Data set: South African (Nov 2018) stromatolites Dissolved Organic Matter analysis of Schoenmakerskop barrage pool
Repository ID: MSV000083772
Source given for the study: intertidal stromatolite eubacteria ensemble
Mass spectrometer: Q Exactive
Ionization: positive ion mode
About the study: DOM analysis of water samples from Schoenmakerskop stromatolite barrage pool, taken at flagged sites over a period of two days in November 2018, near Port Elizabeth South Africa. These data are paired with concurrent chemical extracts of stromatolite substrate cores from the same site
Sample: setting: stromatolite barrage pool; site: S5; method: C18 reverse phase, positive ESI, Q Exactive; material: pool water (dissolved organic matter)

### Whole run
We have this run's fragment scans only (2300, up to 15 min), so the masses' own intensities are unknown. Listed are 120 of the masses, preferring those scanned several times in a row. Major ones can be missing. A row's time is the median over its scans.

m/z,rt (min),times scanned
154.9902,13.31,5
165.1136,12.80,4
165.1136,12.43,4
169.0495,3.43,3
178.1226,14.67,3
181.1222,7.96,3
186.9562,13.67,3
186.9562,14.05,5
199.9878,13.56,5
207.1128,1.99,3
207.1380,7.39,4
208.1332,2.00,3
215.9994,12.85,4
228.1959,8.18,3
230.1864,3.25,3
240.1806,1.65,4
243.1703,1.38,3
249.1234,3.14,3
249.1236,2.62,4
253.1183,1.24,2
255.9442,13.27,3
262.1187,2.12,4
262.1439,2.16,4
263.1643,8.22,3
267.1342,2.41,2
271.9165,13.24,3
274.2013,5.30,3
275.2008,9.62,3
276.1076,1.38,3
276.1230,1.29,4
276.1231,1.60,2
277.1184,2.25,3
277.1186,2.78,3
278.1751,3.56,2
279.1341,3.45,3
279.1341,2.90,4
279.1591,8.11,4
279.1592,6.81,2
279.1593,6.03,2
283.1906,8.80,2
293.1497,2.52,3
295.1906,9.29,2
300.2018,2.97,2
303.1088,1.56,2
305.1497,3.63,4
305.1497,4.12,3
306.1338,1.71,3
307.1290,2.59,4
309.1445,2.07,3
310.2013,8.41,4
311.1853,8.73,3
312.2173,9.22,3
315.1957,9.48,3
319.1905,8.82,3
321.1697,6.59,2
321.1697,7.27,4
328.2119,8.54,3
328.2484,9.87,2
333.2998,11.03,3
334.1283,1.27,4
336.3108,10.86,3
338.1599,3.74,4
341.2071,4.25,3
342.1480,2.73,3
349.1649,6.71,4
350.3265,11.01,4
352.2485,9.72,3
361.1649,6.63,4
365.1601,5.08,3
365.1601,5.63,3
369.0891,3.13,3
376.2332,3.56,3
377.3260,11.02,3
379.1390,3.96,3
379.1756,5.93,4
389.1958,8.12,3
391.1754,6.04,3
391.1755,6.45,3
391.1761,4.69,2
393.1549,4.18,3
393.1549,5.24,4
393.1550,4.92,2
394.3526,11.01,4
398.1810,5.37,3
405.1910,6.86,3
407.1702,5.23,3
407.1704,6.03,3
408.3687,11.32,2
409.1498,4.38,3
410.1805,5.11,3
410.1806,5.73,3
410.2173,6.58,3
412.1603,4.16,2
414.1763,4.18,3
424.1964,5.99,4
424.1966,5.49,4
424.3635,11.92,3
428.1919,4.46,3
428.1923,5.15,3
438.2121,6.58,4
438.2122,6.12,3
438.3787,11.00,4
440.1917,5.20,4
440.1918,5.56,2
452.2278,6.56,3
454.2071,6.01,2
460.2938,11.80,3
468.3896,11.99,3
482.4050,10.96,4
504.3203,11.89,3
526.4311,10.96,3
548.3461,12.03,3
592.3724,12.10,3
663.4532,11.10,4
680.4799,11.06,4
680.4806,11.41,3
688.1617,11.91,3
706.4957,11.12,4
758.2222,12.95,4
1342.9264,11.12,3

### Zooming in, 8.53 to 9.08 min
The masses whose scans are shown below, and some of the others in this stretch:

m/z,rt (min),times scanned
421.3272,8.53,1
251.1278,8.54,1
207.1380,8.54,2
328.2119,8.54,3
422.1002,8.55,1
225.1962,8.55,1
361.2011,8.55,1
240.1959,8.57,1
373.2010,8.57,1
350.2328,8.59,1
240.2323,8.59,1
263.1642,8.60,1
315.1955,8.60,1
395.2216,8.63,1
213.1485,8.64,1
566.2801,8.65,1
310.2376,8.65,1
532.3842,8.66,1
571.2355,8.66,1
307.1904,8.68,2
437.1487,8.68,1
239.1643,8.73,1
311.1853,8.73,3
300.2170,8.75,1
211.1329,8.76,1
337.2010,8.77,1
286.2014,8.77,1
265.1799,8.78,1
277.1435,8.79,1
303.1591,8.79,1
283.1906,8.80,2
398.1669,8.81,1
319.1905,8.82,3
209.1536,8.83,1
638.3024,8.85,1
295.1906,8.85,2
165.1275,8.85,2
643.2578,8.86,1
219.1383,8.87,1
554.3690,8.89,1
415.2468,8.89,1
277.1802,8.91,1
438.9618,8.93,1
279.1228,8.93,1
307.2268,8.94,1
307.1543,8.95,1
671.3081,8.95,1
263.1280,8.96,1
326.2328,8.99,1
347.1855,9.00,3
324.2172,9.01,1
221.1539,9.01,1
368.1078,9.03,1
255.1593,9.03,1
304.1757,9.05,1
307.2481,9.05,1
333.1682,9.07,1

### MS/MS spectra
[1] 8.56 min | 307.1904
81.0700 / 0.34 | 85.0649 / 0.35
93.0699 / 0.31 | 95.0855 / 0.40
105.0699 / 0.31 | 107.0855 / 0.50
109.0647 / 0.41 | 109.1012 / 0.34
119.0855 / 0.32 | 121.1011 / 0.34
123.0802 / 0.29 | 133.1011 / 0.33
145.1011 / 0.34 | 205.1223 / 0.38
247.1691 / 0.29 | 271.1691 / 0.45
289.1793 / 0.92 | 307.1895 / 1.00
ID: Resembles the [M+H-H2O]+ spectrum of artemisinin (CC1CCC2C(C)C(=O)OC3OC4(C)CCC1C32OO4, m/z 265.1434); the precursor differs by +C3H6. That gives C18H27O4+. The scaffold is a hypothesis.
Peaks: 307.1895 = C18H27O4+ (precursor) | 289.1793 = C18H25O3+ (H2O lost) | 271.1691 = C18H23O2+ (2 H2O lost) | 247.1691 = C16H23O2+ (C2H4O2 lost) | 205.1223 = C13H17O2+ (C5H10O2 lost) | 145.1011 = C11H13+ (C7H14O4 lost) | 133.1011 = C10H13+ (C8H14O4 lost) | 123.0802 = C8H11O+ (C10H16O3 lost) | 119.0855 = C9H11+ (C9H16O4 lost) | 109.1012 = C8H13+ (C10H14O4 lost) | 109.0647 = C7H9O+ (C11H18O3 lost) | 107.0855 = C8H11+ | 105.0699 = C8H9+ | 95.0855 = C7H11+ | 93.0699 = C7H9+ | 81.0700 = C6H9+

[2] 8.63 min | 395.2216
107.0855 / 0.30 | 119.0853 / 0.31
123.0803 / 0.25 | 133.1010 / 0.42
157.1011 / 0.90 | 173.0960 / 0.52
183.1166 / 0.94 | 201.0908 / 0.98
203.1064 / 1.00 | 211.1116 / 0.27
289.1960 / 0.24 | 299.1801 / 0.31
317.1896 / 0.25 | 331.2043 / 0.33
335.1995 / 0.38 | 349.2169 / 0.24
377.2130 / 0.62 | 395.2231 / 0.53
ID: The ion is C25H31O4+. Estimated probability 0.99.
Peaks: 395.2231 = C25H31O4+ (precursor) | 349.2169 = C24H29O2+ (CH2O2 lost) | 335.1995 = C23H27O2+ (C2H4O2 lost) | 317.1896 = C23H25O+ (C2H6O3 lost) | 299.1801 = C23H23+ | 211.1116 = C15H15O+ (C10H16O3 lost) | 203.1064 = C13H15O2+ (C12H16O2 lost) | 201.0908 = C13H13O2+ (C12H18O2 lost) | 183.1166 = C14H15+ | 173.0960 = C12H13O+ | 157.1011 = C12H13+ | 133.1010 = C10H13+ | 123.0803 = C8H11O+ | 119.0853 = C9H11+ | 107.0855 = C8H11+

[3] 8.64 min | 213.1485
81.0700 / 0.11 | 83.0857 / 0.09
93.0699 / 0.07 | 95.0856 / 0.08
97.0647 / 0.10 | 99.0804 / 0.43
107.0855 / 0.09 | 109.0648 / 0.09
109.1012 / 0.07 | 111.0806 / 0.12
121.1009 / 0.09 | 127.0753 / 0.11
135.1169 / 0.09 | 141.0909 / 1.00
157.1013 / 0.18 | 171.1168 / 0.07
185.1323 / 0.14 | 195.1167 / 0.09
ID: The ion is C12H21O3+. Estimated probability 1.00.
Peaks: 141.0909 = C8H13O2+ (C4H8O lost) | 135.1169 = C10H15+ (C2H6O3 lost) | 127.0753 = C7H11O2+ (C5H10O lost) | 111.0806 = C7H11O+ (C5H10O2 lost) | 109.1012 = C8H13+ (C4H8O3 lost) | 109.0648 = C7H9O+ (C5H12O2 lost) | 107.0855 = C8H11+ (C4H10O3 lost) | 99.0804 = C6H11O+ (C6H10O2 lost) | 97.0647 = C6H9O+ (C6H12O2 lost) | 95.0856 = C7H11+ (C5H10O3 lost) | 93.0699 = C7H9+ (C5H12O3 lost) | 83.0857 = C6H11+ (C6H10O3 lost) | 81.0700 = C6H9+ (C6H12O3 lost)

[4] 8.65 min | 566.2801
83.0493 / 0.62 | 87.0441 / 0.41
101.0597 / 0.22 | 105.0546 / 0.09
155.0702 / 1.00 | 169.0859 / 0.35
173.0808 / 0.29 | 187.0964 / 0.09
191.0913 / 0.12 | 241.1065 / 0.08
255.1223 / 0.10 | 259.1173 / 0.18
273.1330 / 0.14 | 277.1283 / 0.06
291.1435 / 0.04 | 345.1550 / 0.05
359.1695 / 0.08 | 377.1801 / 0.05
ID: C25H44NO13+; most likely C25H40O13 as [M+NH4]+. No structure assigned. Estimated probability 1.00. Likely class: Carboxylic acids and derivatives.
Peaks: 377.1801 = C17H29O9+ (C8H15NO4 lost) | 359.1695 = C17H27O8+ | 345.1550 = C16H25O8+ | 277.1283 = C12H21O7+ | 273.1330 = C13H21O6+ | 259.1173 = C12H19O6+ | 255.1223 = C13H19O5+ | 241.1065 = C12H17O5+ | 191.0913 = C8H15O5+ | 187.0964 = C9H15O4+ | 173.0808 = C8H13O4+ | 169.0859 = C9H13O3+ | 155.0702 = C8H11O3+ | 105.0546 = C4H9O3+ | 101.0597 = C5H9O2+ | 87.0441 = C4H7O2+ | 83.0493 = C5H7O+

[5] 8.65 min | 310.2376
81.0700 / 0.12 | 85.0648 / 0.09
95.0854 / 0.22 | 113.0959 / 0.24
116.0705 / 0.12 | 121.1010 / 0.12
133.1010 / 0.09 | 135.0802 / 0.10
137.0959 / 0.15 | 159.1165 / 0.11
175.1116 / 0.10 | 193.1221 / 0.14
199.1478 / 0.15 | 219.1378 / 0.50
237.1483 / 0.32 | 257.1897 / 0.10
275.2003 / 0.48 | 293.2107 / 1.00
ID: The ion is C18H32NO3+. Estimated probability 0.97.
Peaks: 293.2107 = C18H29O3+ (NH3 lost) | 275.2003 = C18H27O2+ (H2O + NH3 lost) | 257.1897 = C18H25O+ (2 H2O + NH3 lost) | 237.1483 = C14H21O3+ (C4H11N lost) | 199.1478 = C15H19+ | 193.1221 = C12H17O2+ (C6H15NO lost) | 159.1165 = C12H15+ | 137.0959 = C9H13O+ (C9H19NO2 lost) | 133.1010 = C10H13+ (C8H19NO3 lost) | 113.0959 = C7H13O+ (C11H19NO2 lost) | 95.0854 = C7H11+ | 85.0648 = C5H9O+ | 81.0700 = C6H9+

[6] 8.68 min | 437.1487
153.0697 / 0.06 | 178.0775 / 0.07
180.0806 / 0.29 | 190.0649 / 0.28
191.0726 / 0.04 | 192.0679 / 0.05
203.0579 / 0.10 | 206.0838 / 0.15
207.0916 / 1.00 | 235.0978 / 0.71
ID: [M+H]+, C22H21ClN6O2, CCCCc1nc(Cl)c(C(=O)O)n1Cc1ccc(-c2ccccc2-c2nn[nH]n2)cc1, Losartan carboxylic acid [level 2] Regioisomers cannot be ruled out by MS2.
Peaks: 235.0978 = C14H11N4+ (piece *Cc1ccc(-c2ccccc2-c2nn[nH]n2)cc1) | 207.0916 = C14H11N2+ | 206.0838 = C14H10N2+• | 203.0579 = C8H12ClN2O2+ (piece *n1c(CCCC)nc(Cl)c1C(=O)O) | 190.0649 = C14H8N+ | 180.0806 = C13H10N+ | 153.0697 = C12H9+

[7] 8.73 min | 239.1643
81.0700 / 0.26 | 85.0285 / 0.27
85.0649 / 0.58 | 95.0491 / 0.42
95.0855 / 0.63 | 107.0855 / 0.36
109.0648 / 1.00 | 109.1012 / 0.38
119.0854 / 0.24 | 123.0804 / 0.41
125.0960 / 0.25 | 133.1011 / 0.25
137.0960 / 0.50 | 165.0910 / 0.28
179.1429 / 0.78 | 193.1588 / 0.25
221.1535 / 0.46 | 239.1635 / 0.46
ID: The ion is C14H23O3+. Estimated probability 0.99.
Peaks: 239.1635 = C14H23O3+ (precursor) | 221.1535 = C14H21O2+ (H2O lost) | 193.1588 = C13H21O+ (CH2O2 lost) | 179.1429 = C12H19O+ (C2H4O2 lost) | 165.0910 = C10H13O2+ (C4H10O lost) | 137.0960 = C9H13O+ (C5H10O2 lost) | 133.1011 = C10H13+ (C4H10O3 lost) | 125.0960 = C8H13O+ (C6H10O2 lost) | 123.0804 = C8H11O+ (C6H12O2 lost) | 119.0854 = C9H11+ (C5H12O3 lost) | 109.1012 = C8H13+ (C6H10O3 lost) | 109.0648 = C7H9O+ (C7H14O2 lost) | 107.0855 = C8H11+ (C6H12O3 lost) | 95.0855 = C7H11+ (C7H12O3 lost) | 95.0491 = C6H7O+ (C8H16O2 lost) | 85.0649 = C5H9O+ (C9H14O2 lost) | 85.0285 = C4H5O2+ (C10H18O lost) | 81.0700 = C6H9+ (C8H14O3 lost)

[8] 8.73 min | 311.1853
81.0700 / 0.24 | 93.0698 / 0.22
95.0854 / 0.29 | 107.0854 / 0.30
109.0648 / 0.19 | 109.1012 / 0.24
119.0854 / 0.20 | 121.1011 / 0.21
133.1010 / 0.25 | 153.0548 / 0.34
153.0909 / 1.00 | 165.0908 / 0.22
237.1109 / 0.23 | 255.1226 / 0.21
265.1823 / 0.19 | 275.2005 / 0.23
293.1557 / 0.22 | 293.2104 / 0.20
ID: The ion is C17H27O5+. Estimated probability 0.98.
Peaks: 255.1226 = C13H19O5+ (C4H8 lost) | 165.0908 = C10H13O2+ (C7H14O3 lost) | 153.0909 = C9H13O2+ (C8H14O3 lost) | 153.0548 = C8H9O3+ (C9H18O2 lost) | 133.1010 = C10H13+ (C7H14O5 lost) | 119.0854 = C9H11+ (C8H16O5 lost) | 109.1012 = C8H13+ | 109.0648 = C7H9O+ | 107.0854 = C8H11+ | 95.0854 = C7H11+ | 93.0698 = C7H9+ | 81.0700 = C6H9+

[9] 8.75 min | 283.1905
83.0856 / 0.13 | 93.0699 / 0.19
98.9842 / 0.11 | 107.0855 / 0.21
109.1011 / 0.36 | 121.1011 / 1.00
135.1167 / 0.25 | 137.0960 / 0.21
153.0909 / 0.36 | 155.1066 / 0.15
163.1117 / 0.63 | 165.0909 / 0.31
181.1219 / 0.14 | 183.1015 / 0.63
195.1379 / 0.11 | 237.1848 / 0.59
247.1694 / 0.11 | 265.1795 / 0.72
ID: The ion is C16H27O4+. Estimated probability 1.00.
Peaks: 265.1795 = C16H25O3+ (H2O lost) | 247.1694 = C16H23O2+ (2 H2O lost) | 237.1848 = C15H25O2+ (CH2O2 lost) | 195.1379 = C12H19O2+ (C4H8O2 lost) | 183.1015 = C10H15O3+ (C6H12O lost) | 181.1219 = C11H17O2+ (C5H10O2 lost) | 165.0909 = C10H13O2+ (C6H14O2 lost) | 163.1117 = C11H15O+ (C5H12O3 lost) | 155.1066 = C9H15O2+ (C7H12O2 lost) | 153.0909 = C9H13O2+ (C7H14O2 lost) | 137.0960 = C9H13O+ (C7H14O3 lost) | 135.1167 = C10H15+ (C6H12O4 lost) | 109.1011 = C8H13+ (C8H14O4 lost) | 107.0855 = C8H11+ (C8H16O4 lost) | 93.0699 = C7H9+ (C9H18O4 lost) | 83.0856 = C6H11+

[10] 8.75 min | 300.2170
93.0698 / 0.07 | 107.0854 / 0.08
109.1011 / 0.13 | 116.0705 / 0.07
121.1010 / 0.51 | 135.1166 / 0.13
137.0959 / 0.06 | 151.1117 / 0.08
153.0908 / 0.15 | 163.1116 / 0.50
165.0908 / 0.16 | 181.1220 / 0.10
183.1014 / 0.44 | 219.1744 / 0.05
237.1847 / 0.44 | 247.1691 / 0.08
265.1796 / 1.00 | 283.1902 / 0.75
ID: The ion is C16H30NO4+. Estimated probability 1.00.
Peaks: 283.1902 = C16H27O4+ (NH3 lost) | 265.1796 = C16H25O3+ (H2O + NH3 lost) | 247.1691 = C16H23O2+ (2 H2O + NH3 lost) | 237.1847 = C15H25O2+ (CH5NO2 lost) | 219.1744 = C15H23O+ | 183.1014 = C10H15O3+ (C6H15NO lost) | 181.1220 = C11H17O2+ (C5H13NO2 lost) | 165.0908 = C10H13O2+ | 163.1116 = C11H15O+ | 153.0908 = C9H13O2+ (C7H17NO2 lost) | 151.1117 = C10H15O+ (C6H15NO3 lost) | 137.0959 = C9H13O+ (C7H17NO3 lost) | 135.1166 = C10H15+ (C6H15NO4 lost) | 109.1011 = C8H13+ (C8H17NO4 lost) | 107.0854 = C8H11+ (C8H19NO4 lost) | 93.0698 = C7H9+

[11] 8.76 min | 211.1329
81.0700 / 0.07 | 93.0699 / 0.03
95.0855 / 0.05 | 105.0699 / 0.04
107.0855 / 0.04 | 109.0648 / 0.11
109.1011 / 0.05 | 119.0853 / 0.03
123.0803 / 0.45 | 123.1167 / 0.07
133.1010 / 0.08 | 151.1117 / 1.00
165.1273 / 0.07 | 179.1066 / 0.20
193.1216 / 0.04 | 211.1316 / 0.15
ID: Level 3: related to the [M+H]+ ion of Methyl jasmonate, CCC=CCC1C(=O)CCC1CC(=O)OC, with -CH2 (-14.0157 Da). That gives C12H18O3 ([M+H]+). Treat the relationship as a lead only.
Peaks: 211.1316 = C12H19O3+ (precursor) | 193.1216 = C12H17O2+ (H2O lost) | 179.1066 = C11H15O2+ (CH4O lost) | 165.1273 = C11H17O+ (CH2O2 lost) | 151.1117 = C10H15O+ (C2H4O2 lost) | 133.1010 = C10H13+ (C2H6O3 lost) | 123.1167 = C9H15+ (C3H4O3 lost) | 123.0803 = C8H11O+ (C4H8O2 lost) | 119.0853 = C9H11+ (C3H8O3 lost) | 109.1011 = C8H13+ (C4H6O3 lost) | 109.0648 = C7H9O+ (C5H10O2 lost) | 107.0855 = C8H11+ (C4H8O3 lost) | 105.0699 = C8H9+ (C4H10O3 lost) | 95.0855 = C7H11+ (C5H8O3 lost) | 93.0699 = C7H9+ (C5H10O3 lost) | 81.0700 = C6H9+ (C6H10O3 lost)

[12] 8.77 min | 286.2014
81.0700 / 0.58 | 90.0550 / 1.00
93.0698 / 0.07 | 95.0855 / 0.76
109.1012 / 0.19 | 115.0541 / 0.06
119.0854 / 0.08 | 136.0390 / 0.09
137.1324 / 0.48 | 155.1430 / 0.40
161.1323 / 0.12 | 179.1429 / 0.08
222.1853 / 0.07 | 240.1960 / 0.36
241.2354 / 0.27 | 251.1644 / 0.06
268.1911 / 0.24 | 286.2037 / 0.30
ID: The ion is C15H28NO4+. Estimated probability 1.00. Likely class: Carboxylic acids and derivatives.
Peaks: 286.2037 = C15H28NO4+ (precursor) | 268.1911 = C15H26NO3+ (H2O lost) | 251.1644 = C15H23O3+ (H2O + NH3 lost) | 240.1960 = C14H26NO2+ (CH2O2 lost) | 222.1853 = C14H24NO+ (CH2O2 + H2O lost) | 179.1429 = C12H19O+ (C3H9NO3 lost) | 161.1323 = C12H17+ | 155.1430 = C10H19O+ (C5H9NO3 lost) | 137.1324 = C10H17+ (C5H11NO4 lost) | 136.0390 = C7H6NO2+ | 119.0854 = C9H11+ | 115.0541 = C9H7+ | 109.1012 = C8H13+ (C7H15NO4 lost) | 95.0855 = C7H11+ (C8H17NO4 lost) | 93.0698 = C7H9+ (C8H19NO4 lost) | 90.0550 = C3H8NO2+ (C12H20O2 lost) | 81.0700 = C6H9+

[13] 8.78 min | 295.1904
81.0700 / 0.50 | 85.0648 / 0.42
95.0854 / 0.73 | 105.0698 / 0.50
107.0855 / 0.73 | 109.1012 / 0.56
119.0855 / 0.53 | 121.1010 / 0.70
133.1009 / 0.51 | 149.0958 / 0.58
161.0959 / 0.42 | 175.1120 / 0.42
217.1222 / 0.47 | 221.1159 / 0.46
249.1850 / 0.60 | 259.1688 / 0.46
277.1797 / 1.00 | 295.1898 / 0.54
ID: The ion is C17H27O4+. Estimated probability 1.00.
Peaks: 295.1898 = C17H27O4+ (precursor) | 277.1797 = C17H25O3+ (H2O lost) | 259.1688 = C17H23O2+ (2 H2O lost) | 249.1850 = C16H25O2+ (CH2O2 lost) | 217.1222 = C14H17O2+ | 175.1120 = C12H15O+ (C5H12O3 lost) | 161.0959 = C11H13O+ (C6H14O3 lost) | 149.0958 = C10H13O+ (C7H14O3 lost) | 133.1009 = C10H13+ (C7H14O4 lost) | 119.0855 = C9H11+ (C8H16O4 lost) | 109.1012 = C8H13+ (C9H14O4 lost) | 107.0855 = C8H11+ (C9H16O4 lost) | 105.0698 = C8H9+ (C9H18O4 lost) | 95.0854 = C7H11+ | 85.0648 = C5H9O+ | 81.0700 = C6H9+

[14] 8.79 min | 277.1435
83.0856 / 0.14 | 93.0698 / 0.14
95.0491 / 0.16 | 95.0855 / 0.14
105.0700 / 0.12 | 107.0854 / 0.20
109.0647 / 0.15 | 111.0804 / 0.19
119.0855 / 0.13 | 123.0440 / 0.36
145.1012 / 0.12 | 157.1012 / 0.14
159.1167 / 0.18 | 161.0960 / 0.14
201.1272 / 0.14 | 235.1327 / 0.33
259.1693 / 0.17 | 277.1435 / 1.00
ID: The ion is C16H21O4+. Estimated probability 0.99.
Peaks: 277.1435 = C16H21O4+ (precursor) | 235.1327 = C14H19O3+ (C2H2O lost) | 201.1272 = C14H17O+ (C2H4O3 lost) | 161.0960 = C11H13O+ (C5H8O3 lost) | 159.1167 = C12H15+ (C4H6O4 lost) | 157.1012 = C12H13+ (C4H8O4 lost) | 145.1012 = C11H13+ (C5H8O4 lost) | 123.0440 = C7H7O2+ (C9H14O2 lost) | 119.0855 = C9H11+ (C7H10O4 lost) | 111.0804 = C7H11O+ (C9H10O3 lost) | 109.0647 = C7H9O+ (C9H12O3 lost) | 107.0854 = C8H11+ (C8H10O4 lost) | 105.0700 = C8H9+ (C8H12O4 lost) | 95.0855 = C7H11+ (C9H10O4 lost) | 95.0491 = C6H7O+ (C10H14O3 lost) | 93.0698 = C7H9+ (C9H12O4 lost) | 83.0856 = C6H11+ (C10H10O4 lost)

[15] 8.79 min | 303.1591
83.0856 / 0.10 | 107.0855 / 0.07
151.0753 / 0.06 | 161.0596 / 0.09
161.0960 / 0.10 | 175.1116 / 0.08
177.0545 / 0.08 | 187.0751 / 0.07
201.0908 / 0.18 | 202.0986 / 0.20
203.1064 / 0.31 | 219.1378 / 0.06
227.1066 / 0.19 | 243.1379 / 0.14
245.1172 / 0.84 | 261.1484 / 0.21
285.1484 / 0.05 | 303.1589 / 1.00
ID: The ion is C18H23O4+. Estimated probability 1.00.
Peaks: 303.1589 = C18H23O4+ (precursor) | 285.1484 = C18H21O3+ (H2O lost) | 261.1484 = C16H21O3+ (C2H2O lost) | 245.1172 = C15H17O3+ (C3H6O lost) | 243.1379 = C16H19O2+ (C2H4O2 lost) | 227.1066 = C15H15O2+ (C3H8O2 lost) | 219.1378 = C14H19O2+ (C4H4O2 lost) | 203.1064 = C13H15O2+ (C5H8O2 lost) | 202.0986 = C13H14O2+• | 201.0908 = C13H13O2+ (C5H10O2 lost) | 187.0751 = C12H11O2+ (C6H12O2 lost) | 177.0545 = C10H9O3+ (C8H14O lost) | 175.1116 = C12H15O+ (C6H8O3 lost) | 161.0960 = C11H13O+ (C7H10O3 lost) | 161.0596 = C10H9O2+ (C8H14O2 lost) | 151.0753 = C9H11O2+ (C9H12O2 lost) | 107.0855 = C8H11+ (C10H12O4 lost) | 83.0856 = C6H11+

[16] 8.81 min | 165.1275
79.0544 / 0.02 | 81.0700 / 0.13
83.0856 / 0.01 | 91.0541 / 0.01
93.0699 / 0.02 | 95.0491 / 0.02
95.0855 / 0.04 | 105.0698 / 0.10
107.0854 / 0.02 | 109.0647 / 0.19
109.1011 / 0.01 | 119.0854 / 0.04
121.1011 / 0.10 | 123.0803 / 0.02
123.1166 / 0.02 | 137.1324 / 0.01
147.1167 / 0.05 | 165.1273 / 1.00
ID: The ion is C11H17O+. Estimated probability 1.00.
Peaks: 165.1273 = C11H17O+ (precursor) | 147.1167 = C11H15+ (H2O lost) | 123.1166 = C9H15+ (C2H2O lost) | 123.0803 = C8H11O+ (C3H6 lost) | 119.0854 = C9H11+ (C2H6O lost) | 109.0647 = C7H9O+ (C4H8 lost) | 107.0854 = C8H11+ (C3H6O lost) | 105.0698 = C8H9+ (C3H8O lost) | 95.0855 = C7H11+ (C4H6O lost) | 95.0491 = C6H7O+ (C5H10 lost) | 93.0699 = C7H9+ (C4H8O lost) | 91.0541 = C7H7+ (C4H10O lost) | 83.0856 = C6H11+ (C5H6O lost) | 81.0700 = C6H9+ (C5H8O lost) | 79.0544 = C6H7+ (C5H10O lost)

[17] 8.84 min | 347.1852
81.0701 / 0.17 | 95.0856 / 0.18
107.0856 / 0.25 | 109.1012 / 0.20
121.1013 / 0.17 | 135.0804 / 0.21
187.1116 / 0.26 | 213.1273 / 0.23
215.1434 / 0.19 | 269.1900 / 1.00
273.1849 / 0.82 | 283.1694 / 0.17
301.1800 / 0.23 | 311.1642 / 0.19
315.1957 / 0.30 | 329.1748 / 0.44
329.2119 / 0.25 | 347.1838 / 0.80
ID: The ion is C20H27O5+. Estimated probability 1.00.
Peaks: 347.1838 = C20H27O5+ (precursor) | 329.1748 = C20H25O4+ (H2O lost) | 311.1642 = C20H23O3+ (2 H2O lost) | 301.1800 = C19H25O3+ (CH2O2 lost) | 283.1694 = C19H23O2+ (CH2O2 + H2O lost) | 273.1849 = C18H25O2+ (C2H2O3 lost) | 269.1900 = C19H25O+ (CH2O4 lost) | 215.1434 = C15H19O+ (C5H8O4 lost) | 213.1273 = C15H17O+ (C5H10O4 lost) | 187.1116 = C13H15O+ (C7H12O4 lost) | 109.1012 = C8H13+ | 107.0856 = C8H11+ | 95.0856 = C7H11+ | 81.0701 = C6H9+

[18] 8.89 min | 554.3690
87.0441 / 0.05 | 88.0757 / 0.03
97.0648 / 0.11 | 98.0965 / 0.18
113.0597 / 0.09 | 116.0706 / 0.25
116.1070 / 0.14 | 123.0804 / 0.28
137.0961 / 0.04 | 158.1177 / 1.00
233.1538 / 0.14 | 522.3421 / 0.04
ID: C30H52NO8+; most likely C30H51NO8 as [M+H]+. No structure assigned. Estimated probability 0.96.
Peaks: 233.1538 = C15H21O2+ | 158.1177 = C8H16NO2+ | 123.0804 = C8H11O+ | 116.1070 = C6H14NO+ | 116.0706 = C5H10NO2+ | 113.0597 = C6H9O2+ | 98.0965 = C6H12N+ | 97.0648 = C6H9O+ | 87.0441 = C4H7O2+
Candidates, with the chance of each: CCC1OC(=O)C(C)=CC(C)C(OC2OC(C)CC(N(C)C)C2O)C(C)(OC)CC(C)C(=O)C(C)=CC1(C)O as [M+H]+ (25%) | CCC1OC(=O)C(C)C(O)C(C)C(OC2OC(C)CC(N(C)C)C2O)C(C)(OC)CC(C)C(=O)C(C)=CC1(C)O as [M+H-H2O]+ (6%) | CCC1OC(=O)C(C)C(O)C(C)C(OC2OC(C)CC(N(C)C)C2O)C(C)(OC)CC(C)=C2OC1(C)C=C2C as [M+H]+ (6%) | CCC1OC(=O)C(C)C(=O)C(C)C(OC2OC(C)CC(N(C)C)C2O)C(C)(OC)CC(C)C(=O)C(C)=CC1C as [M+H]+ (in silico) (3%) | not listed (60%)

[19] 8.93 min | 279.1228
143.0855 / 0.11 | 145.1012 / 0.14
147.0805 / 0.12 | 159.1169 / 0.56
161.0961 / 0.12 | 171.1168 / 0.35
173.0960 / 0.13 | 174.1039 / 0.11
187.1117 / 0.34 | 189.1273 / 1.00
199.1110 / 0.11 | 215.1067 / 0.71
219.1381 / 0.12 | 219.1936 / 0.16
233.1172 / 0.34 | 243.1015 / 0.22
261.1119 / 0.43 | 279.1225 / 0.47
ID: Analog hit: a known compound | CC1C(=O)OC2C1CCC1(C)C(=O)C(=O)C(O)C(C)C21 | [M+H]+ | delta -2.0157 | -H2. So [M+H]+ of C15H18O5. Treat the relationship as a lead only.
Peaks: 279.1225 = C15H19O5+ (precursor) | 261.1119 = C15H17O4+ (H2O lost) | 243.1015 = C15H15O3+ (2 H2O lost) | 233.1172 = C14H17O3+ (CH2O2 lost) | 215.1067 = C14H15O2+ (CH2O2 + H2O lost) | 199.1110 = C14H15O+ (CH4O4 lost) | 189.1273 = C13H17O+ (C2H2O4 lost) | 187.1117 = C13H15O+ (C2H4O4 lost) | 174.1039 = C12H14O+• | 173.0960 = C12H13O+ (C3H6O4 lost) | 171.1168 = C13H15+ (C2H4O5 lost) | 161.0961 = C11H13O+ (C4H6O4 lost) | 159.1169 = C12H15+ (C3H4O5 lost) | 147.0805 = C10H11O+ (C5H8O4 lost) | 145.1012 = C11H13+ (C4H6O5 lost) | 143.0855 = C11H11+ (C4H8O5 lost)

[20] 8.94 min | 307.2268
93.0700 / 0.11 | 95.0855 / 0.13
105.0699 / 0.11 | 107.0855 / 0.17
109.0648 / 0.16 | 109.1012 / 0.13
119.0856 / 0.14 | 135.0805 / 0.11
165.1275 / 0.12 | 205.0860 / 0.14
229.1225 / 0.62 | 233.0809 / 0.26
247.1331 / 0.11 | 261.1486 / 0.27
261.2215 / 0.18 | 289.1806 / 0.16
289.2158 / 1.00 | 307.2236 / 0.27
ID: The ion is C19H31O3+. Estimated probability 1.00.
Peaks: 307.2236 = C19H31O3+ (precursor) | 289.2158 = C19H29O2+ (H2O lost) | 261.2215 = C18H29O+ (CH2O2 lost) | 165.1275 = C11H17O+ (C8H14O2 lost) | 119.0856 = C9H11+ (C10H20O3 lost) | 109.1012 = C8H13+ (C11H18O3 lost) | 109.0648 = C7H9O+ (C12H22O2 lost) | 107.0855 = C8H11+ | 105.0699 = C8H9+ | 95.0855 = C7H11+ | 93.0700 = C7H9+

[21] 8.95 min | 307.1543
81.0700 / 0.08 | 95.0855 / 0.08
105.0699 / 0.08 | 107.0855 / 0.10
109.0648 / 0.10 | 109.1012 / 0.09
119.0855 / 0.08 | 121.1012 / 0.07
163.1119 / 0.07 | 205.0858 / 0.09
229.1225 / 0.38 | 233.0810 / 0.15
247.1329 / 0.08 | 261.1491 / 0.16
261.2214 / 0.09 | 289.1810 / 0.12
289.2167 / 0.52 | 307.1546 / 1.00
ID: C17H23O5+; most likely C17H22O5 as [M+H]+. No structure assigned. Estimated probability 0.80.
Peaks: 307.1546 = C17H23O5+ (precursor) | 261.1491 = C16H21O3+ (CH2O2 lost) | 247.1329 = C15H19O3+ (C2H4O2 lost) | 233.0810 = C13H13O4+ (C4H10O lost) | 229.1225 = C15H17O2+ (C2H6O3 lost) | 205.0858 = C12H13O3+ (C5H10O2 lost) | 163.1119 = C11H15O+ (C6H8O4 lost) | 119.0855 = C9H11+ (C8H12O5 lost) | 109.1012 = C8H13+ (C9H10O5 lost) | 109.0648 = C7H9O+ (C10H14O4 lost) | 107.0855 = C8H11+ | 105.0699 = C8H9+ | 95.0855 = C7H11+ | 81.0700 = C6H9+

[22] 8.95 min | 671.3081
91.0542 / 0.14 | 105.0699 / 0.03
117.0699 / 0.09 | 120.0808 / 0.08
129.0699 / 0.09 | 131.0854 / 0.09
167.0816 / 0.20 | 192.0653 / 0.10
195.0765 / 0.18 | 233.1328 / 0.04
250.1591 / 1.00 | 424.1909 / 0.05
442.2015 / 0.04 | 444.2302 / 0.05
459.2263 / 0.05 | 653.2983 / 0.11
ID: C37H43N4O8+; most likely C37H42N4O8 as [M+H]+. No structure assigned. Estimated probability 0.93.
Peaks: 653.2983 = C37H41N4O7+ (H2O lost) | 459.2263 = C28H31N2O4+ | 442.2015 = C28H28NO4+ | 424.1909 = C28H26NO3+ | 250.1591 = C18H20N+ | 233.1328 = C18H17+ | 195.0765 = C9H11N2O3+ | 192.0653 = C10H10NO3+ | 167.0816 = C8H11N2O2+ | 131.0854 = C10H11+ | 129.0699 = C10H9+ | 120.0808 = C8H10N+ | 117.0699 = C9H9+ | 91.0542 = C7H7+

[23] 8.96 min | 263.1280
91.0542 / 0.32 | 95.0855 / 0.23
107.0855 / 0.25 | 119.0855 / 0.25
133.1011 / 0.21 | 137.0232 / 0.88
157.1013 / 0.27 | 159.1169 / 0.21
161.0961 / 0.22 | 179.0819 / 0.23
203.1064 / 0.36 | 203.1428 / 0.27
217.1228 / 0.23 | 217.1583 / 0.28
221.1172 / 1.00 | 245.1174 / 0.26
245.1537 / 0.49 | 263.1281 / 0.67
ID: The ion is C15H19O4+. Estimated probability 1.00.
Peaks: 263.1281 = C15H19O4+ (precursor) | 245.1174 = C15H17O3+ (H2O lost) | 221.1172 = C13H17O3+ (C2H2O lost) | 217.1228 = C14H17O2+ (CH2O2 lost) | 203.1064 = C13H15O2+ (C2H4O2 lost) | 161.0961 = C11H13O+ (C4H6O3 lost) | 159.1169 = C12H15+ (C3H4O4 lost) | 157.1013 = C12H13+ (C3H6O4 lost) | 137.0232 = C7H5O3+ (C8H14O lost) | 133.1011 = C10H13+ (C5H6O4 lost) | 119.0855 = C9H11+ (C6H8O4 lost) | 107.0855 = C8H11+ (C7H8O4 lost) | 95.0855 = C7H11+ (C8H8O4 lost) | 91.0542 = C7H7+ (C8H12O4 lost)

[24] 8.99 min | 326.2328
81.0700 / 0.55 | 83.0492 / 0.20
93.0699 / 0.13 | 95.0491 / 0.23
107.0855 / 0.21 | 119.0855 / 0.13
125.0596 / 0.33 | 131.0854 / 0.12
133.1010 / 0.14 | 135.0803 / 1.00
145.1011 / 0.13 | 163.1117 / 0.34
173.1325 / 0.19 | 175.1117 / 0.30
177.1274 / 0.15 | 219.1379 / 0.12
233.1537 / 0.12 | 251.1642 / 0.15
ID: The ion is C18H32NO4+. Estimated probability 0.99.
Peaks: 251.1642 = C15H23O3+ (C3H9NO lost) | 233.1537 = C15H21O2+ | 177.1274 = C12H17O+ (C6H15NO3 lost) | 175.1117 = C12H15O+ | 173.1325 = C13H17+ | 163.1117 = C11H15O+ (C7H17NO3 lost) | 145.1011 = C11H13+ | 133.1010 = C10H13+ (C8H19NO4 lost) | 131.0854 = C10H11+ | 125.0596 = C7H9O2+ | 119.0855 = C9H11+ | 107.0855 = C8H11+ | 95.0491 = C6H7O+ | 93.0699 = C7H9+ | 83.0492 = C5H7O+ | 81.0700 = C6H9+

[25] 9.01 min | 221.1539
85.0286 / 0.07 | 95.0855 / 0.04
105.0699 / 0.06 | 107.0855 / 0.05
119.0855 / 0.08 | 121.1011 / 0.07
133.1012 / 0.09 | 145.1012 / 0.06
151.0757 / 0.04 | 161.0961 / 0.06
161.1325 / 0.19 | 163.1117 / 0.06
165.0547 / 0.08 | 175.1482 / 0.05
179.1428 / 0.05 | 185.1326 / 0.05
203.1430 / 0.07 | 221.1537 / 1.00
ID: The ion is C14H21O2+. Estimated probability 1.00.
Peaks: 221.1537 = C14H21O2+ (precursor) | 203.1430 = C14H19O+ (H2O lost) | 185.1326 = C14H17+ (2 H2O lost) | 179.1428 = C12H19O+ (C2H2O lost) | 175.1482 = C13H19+ (CH2O2 lost) | 163.1117 = C11H15O+ (C3H6O lost) | 161.1325 = C12H17+ (C2H4O2 lost) | 161.0961 = C11H13O+ (C3H8O lost) | 151.0757 = C9H11O2+ (C5H10 lost) | 145.1012 = C11H13+ (C3H8O2 lost) | 133.1012 = C10H13+ (C4H8O2 lost) | 119.0855 = C9H11+ (C5H10O2 lost) | 107.0855 = C8H11+ (C6H10O2 lost) | 105.0699 = C8H9+ (C6H12O2 lost) | 95.0855 = C7H11+ (C7H10O2 lost) | 85.0286 = C4H5O2+ (C10H16 lost)

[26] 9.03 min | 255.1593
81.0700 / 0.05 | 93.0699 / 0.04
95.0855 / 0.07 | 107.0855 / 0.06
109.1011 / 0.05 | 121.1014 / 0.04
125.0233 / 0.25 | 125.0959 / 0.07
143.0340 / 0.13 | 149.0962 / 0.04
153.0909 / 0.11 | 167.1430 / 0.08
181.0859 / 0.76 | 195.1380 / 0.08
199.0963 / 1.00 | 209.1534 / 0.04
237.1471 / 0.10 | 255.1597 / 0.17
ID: The ion is C14H23O4+. Estimated probability 1.00.
Peaks: 255.1597 = C14H23O4+ (precursor) | 209.1534 = C13H21O2+ (CH2O2 lost) | 199.0963 = C10H15O4+ (C4H8 lost) | 195.1380 = C12H19O2+ (C2H4O2 lost) | 181.0859 = C10H13O3+ (C4H10O lost) | 167.1430 = C11H19O+ (C3H4O3 lost) | 153.0909 = C9H13O2+ (C5H10O2 lost) | 143.0340 = C6H7O4+ (C8H16 lost) | 125.0959 = C8H13O+ (C6H10O3 lost) | 125.0233 = C6H5O3+ (C8H18O lost) | 109.1011 = C8H13+ (C6H10O4 lost) | 107.0855 = C8H11+ (C6H12O4 lost) | 95.0855 = C7H11+ (C7H12O4 lost) | 81.0700 = C6H9+ (C8H14O4 lost)

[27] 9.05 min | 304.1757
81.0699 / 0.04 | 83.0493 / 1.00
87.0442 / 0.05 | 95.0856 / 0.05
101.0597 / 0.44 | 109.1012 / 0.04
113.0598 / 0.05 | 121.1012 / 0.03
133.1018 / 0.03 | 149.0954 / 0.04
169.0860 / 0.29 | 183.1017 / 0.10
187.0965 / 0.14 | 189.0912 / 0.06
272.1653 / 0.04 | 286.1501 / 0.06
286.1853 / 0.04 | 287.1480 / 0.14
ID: The ion is C14H26NO6+. Estimated probability 1.00.
Peaks: 287.1480 = C14H23O6+ (NH3 lost) | 189.0912 = C12H13O2+ | 187.0965 = C9H15O4+ (C5H11NO2 lost) | 183.1017 = C10H15O3+ (C4H11NO3 lost) | 169.0860 = C9H13O3+ (C5H13NO3 lost) | 149.0954 = C10H13O+ | 113.0598 = C6H9O2+ (C8H17NO4 lost) | 101.0597 = C5H9O2+ | 95.0856 = C7H11+ | 87.0442 = C4H7O2+ | 83.0493 = C5H7O+

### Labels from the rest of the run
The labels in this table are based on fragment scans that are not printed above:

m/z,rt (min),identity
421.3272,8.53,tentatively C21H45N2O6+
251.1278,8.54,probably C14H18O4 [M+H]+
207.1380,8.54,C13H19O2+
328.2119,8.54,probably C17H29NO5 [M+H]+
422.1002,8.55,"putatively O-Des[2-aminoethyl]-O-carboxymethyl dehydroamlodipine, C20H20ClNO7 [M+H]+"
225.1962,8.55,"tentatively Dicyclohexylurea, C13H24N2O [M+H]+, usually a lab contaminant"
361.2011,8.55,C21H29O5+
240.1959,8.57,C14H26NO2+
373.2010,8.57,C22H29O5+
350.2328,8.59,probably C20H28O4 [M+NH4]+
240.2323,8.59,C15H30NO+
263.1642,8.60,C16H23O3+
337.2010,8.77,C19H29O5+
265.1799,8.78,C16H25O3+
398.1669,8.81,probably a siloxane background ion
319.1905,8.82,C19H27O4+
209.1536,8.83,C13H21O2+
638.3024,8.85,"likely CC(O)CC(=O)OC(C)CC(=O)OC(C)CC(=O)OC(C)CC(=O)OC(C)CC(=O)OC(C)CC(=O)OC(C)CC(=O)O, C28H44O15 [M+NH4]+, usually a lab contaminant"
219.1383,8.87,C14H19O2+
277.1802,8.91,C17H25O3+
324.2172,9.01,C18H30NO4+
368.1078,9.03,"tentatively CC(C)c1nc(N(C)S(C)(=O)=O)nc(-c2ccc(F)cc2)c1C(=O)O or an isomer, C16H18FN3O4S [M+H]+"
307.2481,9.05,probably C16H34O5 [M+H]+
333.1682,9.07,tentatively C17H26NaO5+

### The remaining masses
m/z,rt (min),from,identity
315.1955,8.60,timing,probably [M+H-H2O]+ of the molecule that gives 350.2328 (C20H28O4)
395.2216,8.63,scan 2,C25H31O4+
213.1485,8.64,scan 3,C12H21O3+
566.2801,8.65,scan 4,probably C25H40O13 [M+NH4]+
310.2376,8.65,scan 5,C18H32NO3+
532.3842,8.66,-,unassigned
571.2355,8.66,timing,probably [M+Na]+ of the molecule that gives 566.2801 (C25H40O13)
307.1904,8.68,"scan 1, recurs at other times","C18H27O4+ (perhaps background, or a peak's tail)"
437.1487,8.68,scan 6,"putatively Losartan carboxylic acid, C22H21ClN6O2 [M+H]+"
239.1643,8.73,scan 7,C14H23O3+
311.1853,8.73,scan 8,C17H27O5+
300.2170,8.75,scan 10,C16H30NO4+
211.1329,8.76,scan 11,probably C12H18O3 [M+H]+
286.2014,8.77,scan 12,C15H28NO4+
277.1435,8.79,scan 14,C16H21O4+
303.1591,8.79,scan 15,C18H23O4+
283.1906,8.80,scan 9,C16H27O4+
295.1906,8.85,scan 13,C17H27O4+
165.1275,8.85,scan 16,C11H17O+
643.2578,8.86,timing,"probably [M+Na]+ of the molecule that gives 638.3024 (C28H44O15), usually a lab contaminant"
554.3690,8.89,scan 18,probably C30H51NO8 [M+H]+
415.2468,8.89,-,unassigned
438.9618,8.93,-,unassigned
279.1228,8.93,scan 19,probably C15H18O5 [M+H]+
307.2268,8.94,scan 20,C19H31O3+
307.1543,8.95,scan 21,probably C17H22O5 [M+H]+
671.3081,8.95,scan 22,probably C37H42N4O8 [M+H]+
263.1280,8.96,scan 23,C15H19O4+
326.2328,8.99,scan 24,C18H32NO4+
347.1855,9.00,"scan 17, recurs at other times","C20H27O5+ (perhaps background, or a peak's tail)"
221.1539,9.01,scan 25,C14H21O2+
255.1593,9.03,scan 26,C14H23O4+
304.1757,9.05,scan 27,C14H26NO6+

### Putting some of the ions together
- At 8.59 min, 2 masses probably come from one molecule, C20H28O4: 350.2328 [M+NH4]+ and 315.1955 [M+H-H2O]+.
- At 8.65 min, 2 masses probably come from one molecule, C25H40O13: 566.2801 [M+NH4]+ and 571.2355 [M+Na]+.
- At 8.85 min, 2 masses probably come from one molecule, likely CC(O)CC(=O)OC(C)CC(=O)OC(C)CC(=O)OC(C)CC(=O)OC(C)CC(=O)OC(C)CC(=O)OC(C)CC(=O)O (C28H44O15), usually a lab contaminant: 638.3024 [M+NH4]+ and 643.2578 [M+Na]+.